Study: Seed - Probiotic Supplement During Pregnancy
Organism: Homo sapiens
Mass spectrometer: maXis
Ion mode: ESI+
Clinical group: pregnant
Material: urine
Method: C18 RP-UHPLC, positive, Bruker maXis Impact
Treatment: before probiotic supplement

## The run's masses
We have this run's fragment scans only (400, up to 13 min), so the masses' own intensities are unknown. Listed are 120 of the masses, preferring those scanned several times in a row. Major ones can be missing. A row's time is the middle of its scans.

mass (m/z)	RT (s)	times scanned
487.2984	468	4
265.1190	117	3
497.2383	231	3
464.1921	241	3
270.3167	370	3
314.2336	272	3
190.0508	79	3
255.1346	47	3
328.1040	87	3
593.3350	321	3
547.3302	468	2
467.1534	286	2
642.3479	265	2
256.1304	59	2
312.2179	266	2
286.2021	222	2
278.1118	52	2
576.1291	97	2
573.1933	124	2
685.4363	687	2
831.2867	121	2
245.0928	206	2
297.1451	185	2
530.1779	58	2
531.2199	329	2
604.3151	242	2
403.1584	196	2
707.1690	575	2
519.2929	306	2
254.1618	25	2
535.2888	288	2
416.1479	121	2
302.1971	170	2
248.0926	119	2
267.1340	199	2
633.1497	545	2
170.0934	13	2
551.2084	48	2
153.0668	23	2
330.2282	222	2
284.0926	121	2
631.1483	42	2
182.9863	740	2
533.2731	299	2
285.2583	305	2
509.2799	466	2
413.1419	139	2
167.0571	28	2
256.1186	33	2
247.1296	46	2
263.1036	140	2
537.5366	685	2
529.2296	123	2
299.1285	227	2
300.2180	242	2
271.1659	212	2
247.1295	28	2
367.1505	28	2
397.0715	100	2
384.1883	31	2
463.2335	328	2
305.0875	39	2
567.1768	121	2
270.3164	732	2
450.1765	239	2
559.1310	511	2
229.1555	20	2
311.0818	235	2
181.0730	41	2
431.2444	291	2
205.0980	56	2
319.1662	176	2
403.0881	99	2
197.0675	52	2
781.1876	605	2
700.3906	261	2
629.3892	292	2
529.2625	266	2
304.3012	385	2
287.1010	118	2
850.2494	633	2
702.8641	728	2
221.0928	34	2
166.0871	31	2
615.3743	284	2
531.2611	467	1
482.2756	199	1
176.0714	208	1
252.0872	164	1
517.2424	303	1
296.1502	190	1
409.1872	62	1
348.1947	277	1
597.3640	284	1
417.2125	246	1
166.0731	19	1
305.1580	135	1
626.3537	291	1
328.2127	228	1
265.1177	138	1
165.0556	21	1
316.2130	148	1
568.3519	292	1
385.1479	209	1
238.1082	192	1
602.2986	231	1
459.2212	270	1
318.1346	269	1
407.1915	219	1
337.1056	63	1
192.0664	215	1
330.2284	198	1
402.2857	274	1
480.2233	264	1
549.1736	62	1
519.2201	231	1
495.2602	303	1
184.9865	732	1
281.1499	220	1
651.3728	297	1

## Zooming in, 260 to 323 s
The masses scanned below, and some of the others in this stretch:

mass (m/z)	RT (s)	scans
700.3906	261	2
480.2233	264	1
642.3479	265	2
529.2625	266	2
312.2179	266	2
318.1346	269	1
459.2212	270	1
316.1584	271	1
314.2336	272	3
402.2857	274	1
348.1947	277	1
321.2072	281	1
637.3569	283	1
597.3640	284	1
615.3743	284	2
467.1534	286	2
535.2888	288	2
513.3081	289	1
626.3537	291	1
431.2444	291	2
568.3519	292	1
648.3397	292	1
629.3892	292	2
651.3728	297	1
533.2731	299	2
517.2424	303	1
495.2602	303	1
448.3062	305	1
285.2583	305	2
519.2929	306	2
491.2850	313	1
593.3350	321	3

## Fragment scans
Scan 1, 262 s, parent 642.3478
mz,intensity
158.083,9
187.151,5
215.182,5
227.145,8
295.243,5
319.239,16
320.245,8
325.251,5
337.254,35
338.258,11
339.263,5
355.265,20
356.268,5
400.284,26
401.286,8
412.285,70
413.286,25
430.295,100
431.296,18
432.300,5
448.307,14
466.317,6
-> [M+H]+ of C32H51NO12; a weak lead is CC(CCC(=O)NCC(=O)O)C1CCC2C3C(O)CC4CC(OC5OC(C(=O)O)C(O)C(O)C5O)CCC4(C)C3CC(O)C12C or something close to it. Class: Steroids and steroid derivatives.
Annotated peaks: 158.083 C7H12NO3+; 215.182 C16H23+; 227.145 C16H19O+; 295.243 C22H31+; 337.254 C24H33O+; 355.265 C24H35O2+; 448.307 C26H42NO5+
Candidates for C32H51NO12 [M+H]+, with the chance of each: 0.18 CC(CCC(=O)NCC(=O)O)C1CCC2C3C(O)CC4CC(OC5OC(C(=O)O)C(O)C(O)C5O)CCC4(C)C3CC(O)C12C; 0.08 CC(CCC(=O)NCC(=O)O)C1CCC2C3CCC4CC(OC5OC(C(=O)O)C(O)C(O)C5O)CC(O)C4(C)C3CC(O)C12C; 0.03 CC(CCC(=O)NCC(=O)O)C1CCC2C3C(O)C(OC4OC(C(=O)O)C(O)C(O)C4O)C4CC(O)CCC4(C)C3CCC12C (in silico); 0.71 not listed

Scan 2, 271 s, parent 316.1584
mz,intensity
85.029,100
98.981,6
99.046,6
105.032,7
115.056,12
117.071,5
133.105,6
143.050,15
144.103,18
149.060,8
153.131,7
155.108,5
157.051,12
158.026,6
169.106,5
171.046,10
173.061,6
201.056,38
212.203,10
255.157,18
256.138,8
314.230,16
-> Low-mass fragments fit 115.056 C9H7+, 99.046 C5H7O2+, 85.029 C4H5O2+. No formula scored well. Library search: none.

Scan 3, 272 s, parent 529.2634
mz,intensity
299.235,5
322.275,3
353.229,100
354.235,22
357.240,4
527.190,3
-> Ion formula probably C24H42NaO11+. This ion alone may not settle the call.
Annotated peaks: 299.235 C19H32NaO+; 353.229 C18H34NaO5+

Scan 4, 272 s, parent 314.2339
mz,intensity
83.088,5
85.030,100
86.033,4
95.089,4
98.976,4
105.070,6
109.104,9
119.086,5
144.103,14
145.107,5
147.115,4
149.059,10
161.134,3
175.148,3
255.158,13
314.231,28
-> The ion is C17H32NO4+. Class: Fatty Acyls. A better scan would help confirm this.
Annotated peaks: 85.030 C4H5O2+; 105.070 C8H9+; 119.086 C9H11+; 144.103 C7H14NO2+; 314.231 C17H32NO4+ (precursor)

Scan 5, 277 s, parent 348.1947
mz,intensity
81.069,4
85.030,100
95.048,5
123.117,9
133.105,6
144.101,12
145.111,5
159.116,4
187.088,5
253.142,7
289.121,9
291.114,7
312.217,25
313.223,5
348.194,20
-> Ion formula probably C18H26N3O4+.
Annotated peaks: 85.030 C4H5O2+; 123.117 C9H15+; 187.088 C11H11N2O+; 289.121 C15H17N2O4+; 348.194 C18H26N3O4+ (precursor)

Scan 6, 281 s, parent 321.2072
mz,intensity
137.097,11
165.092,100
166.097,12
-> Tentatively 5'-Carboxy-alpha-chromanol, Cc1c(C)c2c(c(C)c1O)CCC(C)(CCCC(C)C(=O)O)O2 (C19H28O4, [M+H]+).
Annotated peaks: 137.097 C9H13O+; 165.092 C10H13O2+
Candidates for C19H28O4 [M+H]+, with the chance of each: 0.62 5'-Carboxy-alpha-chromanol, Cc1c(C)c2c(c(C)c1O)CCC(C)(CCCC(C)C(=O)O)O2; 0.05 Cc1c(C)c2c(c(C)c1O)CCC(C)(CCC(=O)OC(C)C)O2; 0.33 not listed

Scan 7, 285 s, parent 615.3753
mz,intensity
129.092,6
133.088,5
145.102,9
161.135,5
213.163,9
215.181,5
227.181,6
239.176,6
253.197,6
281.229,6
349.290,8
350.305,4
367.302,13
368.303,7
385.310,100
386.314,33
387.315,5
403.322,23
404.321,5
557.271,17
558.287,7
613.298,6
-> Likely formula C32H54O11 ([M+H]+, ion C32H55O11+). Class: Steroids and steroid derivatives.
Annotated peaks: 129.092 C7H13O2+; 133.088 C6H13O3+; 145.102 C11H13+; 215.181 C16H23+; 227.181 C17H23+; 253.197 C19H25+; 281.229 C21H29+; 385.310 C26H41O2+; 403.322 C26H43O3+

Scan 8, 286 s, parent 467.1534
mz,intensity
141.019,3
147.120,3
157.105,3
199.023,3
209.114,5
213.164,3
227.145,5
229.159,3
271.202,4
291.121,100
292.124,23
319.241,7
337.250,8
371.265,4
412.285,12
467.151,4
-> Likely formula C20H28O11 ([M+Na]+, ion C20H28NaO11+). A better scan would help confirm this.
Annotated peaks: 227.145 C16H19O+; 291.121 C14H20NaO5+; 467.151 C20H28NaO11+ (precursor)
Candidates for C20H28O11 [M+Na]+, with the chance of each: 0.19 CC12CCC(C(=O)OC3OC(C(=O)O)C(O)C(O)C3O)C(CCC(=O)O)C1CCC2=O; 0.81 not listed

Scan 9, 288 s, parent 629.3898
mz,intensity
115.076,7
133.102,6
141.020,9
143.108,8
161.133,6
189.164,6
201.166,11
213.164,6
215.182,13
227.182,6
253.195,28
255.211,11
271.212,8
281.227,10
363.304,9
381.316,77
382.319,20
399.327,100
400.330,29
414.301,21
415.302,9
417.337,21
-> Likely formula C33H56O11 ([M+H]+, ion C33H57O11+). A better scan would help confirm this.
Annotated peaks: 115.076 C6H11O2+; 133.102 C10H13+; 141.020 C6H5O4+; 143.108 C8H15O2+; 161.133 C12H17+; 189.164 C14H21+; 201.166 C15H21+; 213.164 C16H21+; 215.182 C16H23+; 227.182 C17H23+; 255.211 C19H27+; 281.227 C21H29+; 399.327 C27H43O2+; 417.337 C27H45O3+

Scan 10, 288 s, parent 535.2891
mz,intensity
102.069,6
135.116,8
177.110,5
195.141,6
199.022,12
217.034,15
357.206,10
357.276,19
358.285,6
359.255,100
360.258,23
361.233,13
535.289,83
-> Likely formula C27H44O9 ([M+Na]+, ion C27H44NaO9+).

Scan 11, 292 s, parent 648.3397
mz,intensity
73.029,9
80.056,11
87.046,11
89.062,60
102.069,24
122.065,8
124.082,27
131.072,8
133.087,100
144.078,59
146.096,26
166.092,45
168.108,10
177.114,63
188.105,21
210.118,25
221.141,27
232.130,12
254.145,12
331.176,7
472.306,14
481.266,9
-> Likely formula C32H51NO11 ([M+Na]+, ion C32H51NNaO11+). Class: Steroids and steroid derivatives. A better scan would help confirm this.
Annotated peaks: 73.029 C3H5O2+; 87.046 C4H7O2+; 131.072 C6H11O3+; 133.087 C6H13O3+; 144.078 C8H11NNa+; 146.096 C8H13NNa+; 177.114 C8H17O4+; 188.105 C10H15NNaO+; 221.141 C10H21O5+; 472.306 C26H43NNaO5+
Candidates for C32H51NO11 [M+Na]+, with the chance of each: 0.11 Glycochenodeoxycholic acid 3-glucuronide, CC(CCC(=O)NCC(=O)O)C1CCC2C3C(O)CC4CC(OC5OC(C(=O)O)C(O)C(O)C5O)CCC4(C)C3CCC12C; 0.08 CC(CCC(=O)NCC(=O)O)C1CCC2C3CCC4CC(OC5OC(C(=O)O)C(O)C(O)C5O)CCC4(C)C3CC(O)C12C (in silico); 0.81 not listed

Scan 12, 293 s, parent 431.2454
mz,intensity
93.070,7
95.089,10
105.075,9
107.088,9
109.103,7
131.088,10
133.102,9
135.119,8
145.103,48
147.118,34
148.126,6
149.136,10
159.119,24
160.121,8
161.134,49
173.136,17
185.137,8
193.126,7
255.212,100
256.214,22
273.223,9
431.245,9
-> Likely Androsterone glucuronide, CC12CCC3C(CCC4CC(OC5OC(C(=O)O)C(O)C(O)C5O)CCC43C)C1CCC2=O or a close isomer (C25H38O8, [M+H-2H2O]+). Class: Steroids and steroid derivatives.
Annotated peaks: 93.070 C7H9+; 109.103 C8H13+; 133.102 C10H13+; 135.119 C10H15+; 145.103 C11H13+; 147.118 C11H15+; 159.119 C12H15+; 161.134 C12H17+; 255.212 C19H27+; 273.223 C19H29O+; 431.245 C25H35O6+ (precursor)

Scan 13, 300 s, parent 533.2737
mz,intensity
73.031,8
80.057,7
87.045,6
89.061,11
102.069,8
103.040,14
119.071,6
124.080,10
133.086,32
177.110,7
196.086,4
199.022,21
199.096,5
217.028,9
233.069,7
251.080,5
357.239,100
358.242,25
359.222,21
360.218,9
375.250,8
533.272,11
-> Likely formula C27H42O9 ([M+Na]+, ion C27H42NaO9+).

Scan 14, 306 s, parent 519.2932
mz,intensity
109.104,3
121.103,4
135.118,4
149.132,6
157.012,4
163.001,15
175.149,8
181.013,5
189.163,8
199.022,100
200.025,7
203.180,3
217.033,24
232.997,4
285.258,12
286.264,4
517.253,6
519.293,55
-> Likely Pregnanediol glucuronide, CC(O)C1CCC2C3CCC4CC(OC5OC(C(=O)O)C(O)C(O)C5O)CCC4(C)C3CCC12C or a close isomer (C27H44O8, [M+Na]+). Class: Steroids and steroid derivatives.
Annotated peaks: 157.012 C4H6NaO5+; 163.001 C6H4NaO4+; 175.149 C13H19+; 181.013 C6H6NaO5+; 199.022 C6H8NaO6+; 217.033 C6H10NaO7+; 519.293 C27H44NaO8+ (precursor)

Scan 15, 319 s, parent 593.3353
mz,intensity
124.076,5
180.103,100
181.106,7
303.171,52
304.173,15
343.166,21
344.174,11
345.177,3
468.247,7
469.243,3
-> Tentatively Urobilinogen, CCC1=C(C)C(Cc2[nH]c(Cc3[nH]c(CC4NC(=O)C(C)=C4CC)c(C)c3CCC(=O)O)c(CCC(=O)O)c2C)NC1=O (C33H44N4O6, [M+H]+). Class: Tetrapyrroles and derivatives.
Annotated peaks: 124.076 C7H10NO+; 180.103 C10H14NO2+; 303.171 C17H23N2O3+; 343.166 C19H23N2O4+
Candidates for C33H44N4O6 [M+H]+, with the chance of each: 0.69 Urobilinogen, CCC1=C(C)C(Cc2[nH]c(Cc3[nH]c(CC4NC(=O)C(C)=C4CC)c(C)c3CCC(=O)O)c(CCC(=O)O)c2C)NC1=O; 0.06 CCC1=C(C)C(Cc2[nH]c(Cc3[nH]c(CC4NC(=O)C(CC)=C4C)c(C)c3CCC(=O)O)c(CCC(=O)O)c2C)NC1=O; 0.25 not listed

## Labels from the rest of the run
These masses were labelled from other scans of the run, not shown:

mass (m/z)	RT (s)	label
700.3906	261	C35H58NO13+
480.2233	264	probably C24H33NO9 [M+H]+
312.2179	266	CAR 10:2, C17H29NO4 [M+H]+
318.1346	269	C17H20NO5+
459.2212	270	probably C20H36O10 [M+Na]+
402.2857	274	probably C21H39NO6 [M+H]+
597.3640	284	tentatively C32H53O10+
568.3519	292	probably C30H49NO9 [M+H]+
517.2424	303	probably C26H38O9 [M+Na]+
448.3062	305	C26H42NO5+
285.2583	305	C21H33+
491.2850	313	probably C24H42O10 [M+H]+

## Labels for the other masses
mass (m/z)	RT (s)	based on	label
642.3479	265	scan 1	tentatively CC(CCC(=O)NCC(=O)O)C1CCC2C3C(O)CC4CC(OC5OC(C(=O)O)C(O)C(O)C5O)CCC4(C)C3CC(O)C12C or an isomer, C32H51NO12 [M+H]+
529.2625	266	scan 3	tentatively C24H42NaO11+
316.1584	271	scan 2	unknown
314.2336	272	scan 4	probably C17H32NO4+
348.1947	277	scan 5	tentatively C18H26N3O4+
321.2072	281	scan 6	tentatively 5'-Carboxy-alpha-chromanol, C19H28O4 [M+H]+
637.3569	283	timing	probably [M+Na]+ of the molecule that gives 615.3743 (C32H54O11)
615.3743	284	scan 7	probably C32H54O11 [M+H]+
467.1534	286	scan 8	probably C20H28O11 [M+Na]+
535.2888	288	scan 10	probably C27H44O9 [M+Na]+
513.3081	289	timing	probably [M+H]+ of the molecule that gives 535.2888 (C27H44O9)
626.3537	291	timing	probably [M+H]+ of the molecule that gives 648.3397 (C32H51NO11)
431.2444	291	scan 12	likely Androsterone glucuronide or an isomer, C25H38O8 [M+H-2H2O]+
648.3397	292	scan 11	probably C32H51NO11 [M+Na]+
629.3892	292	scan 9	probably C33H56O11 [M+H]+
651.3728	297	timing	probably [M+Na]+ of the molecule that gives 629.3892 (C33H56O11)
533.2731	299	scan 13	probably C27H42O9 [M+Na]+
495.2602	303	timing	probably [M+H]+ of the molecule that gives 517.2424 (C26H38O9)
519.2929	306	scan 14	likely Pregnanediol glucuronide or an isomer, C27H44O8 [M+Na]+
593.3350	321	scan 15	tentatively Urobilinogen, C33H44N4O6 [M+H]+

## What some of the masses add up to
- At 284 s, 2 masses probably come from one molecule, C32H54O11: 615.3743 [M+H]+ and 637.3569 [M+Na]+.
- At 288 s, 2 masses probably come from one molecule, C27H44O9: 535.2888 [M+Na]+ and 513.3081 [M+H]+.
- At 292 s, 2 masses probably come from one molecule, C32H51NO11: 648.3397 [M+Na]+ and 626.3537 [M+H]+.
- At 292 s, 2 masses probably come from one molecule, C33H56O11: 629.3892 [M+H]+ and 651.3728 [M+Na]+.
- At 303 s, 2 masses probably come from one molecule, C26H38O9: 517.2424 [M+Na]+ and 495.2602 [M+H]+.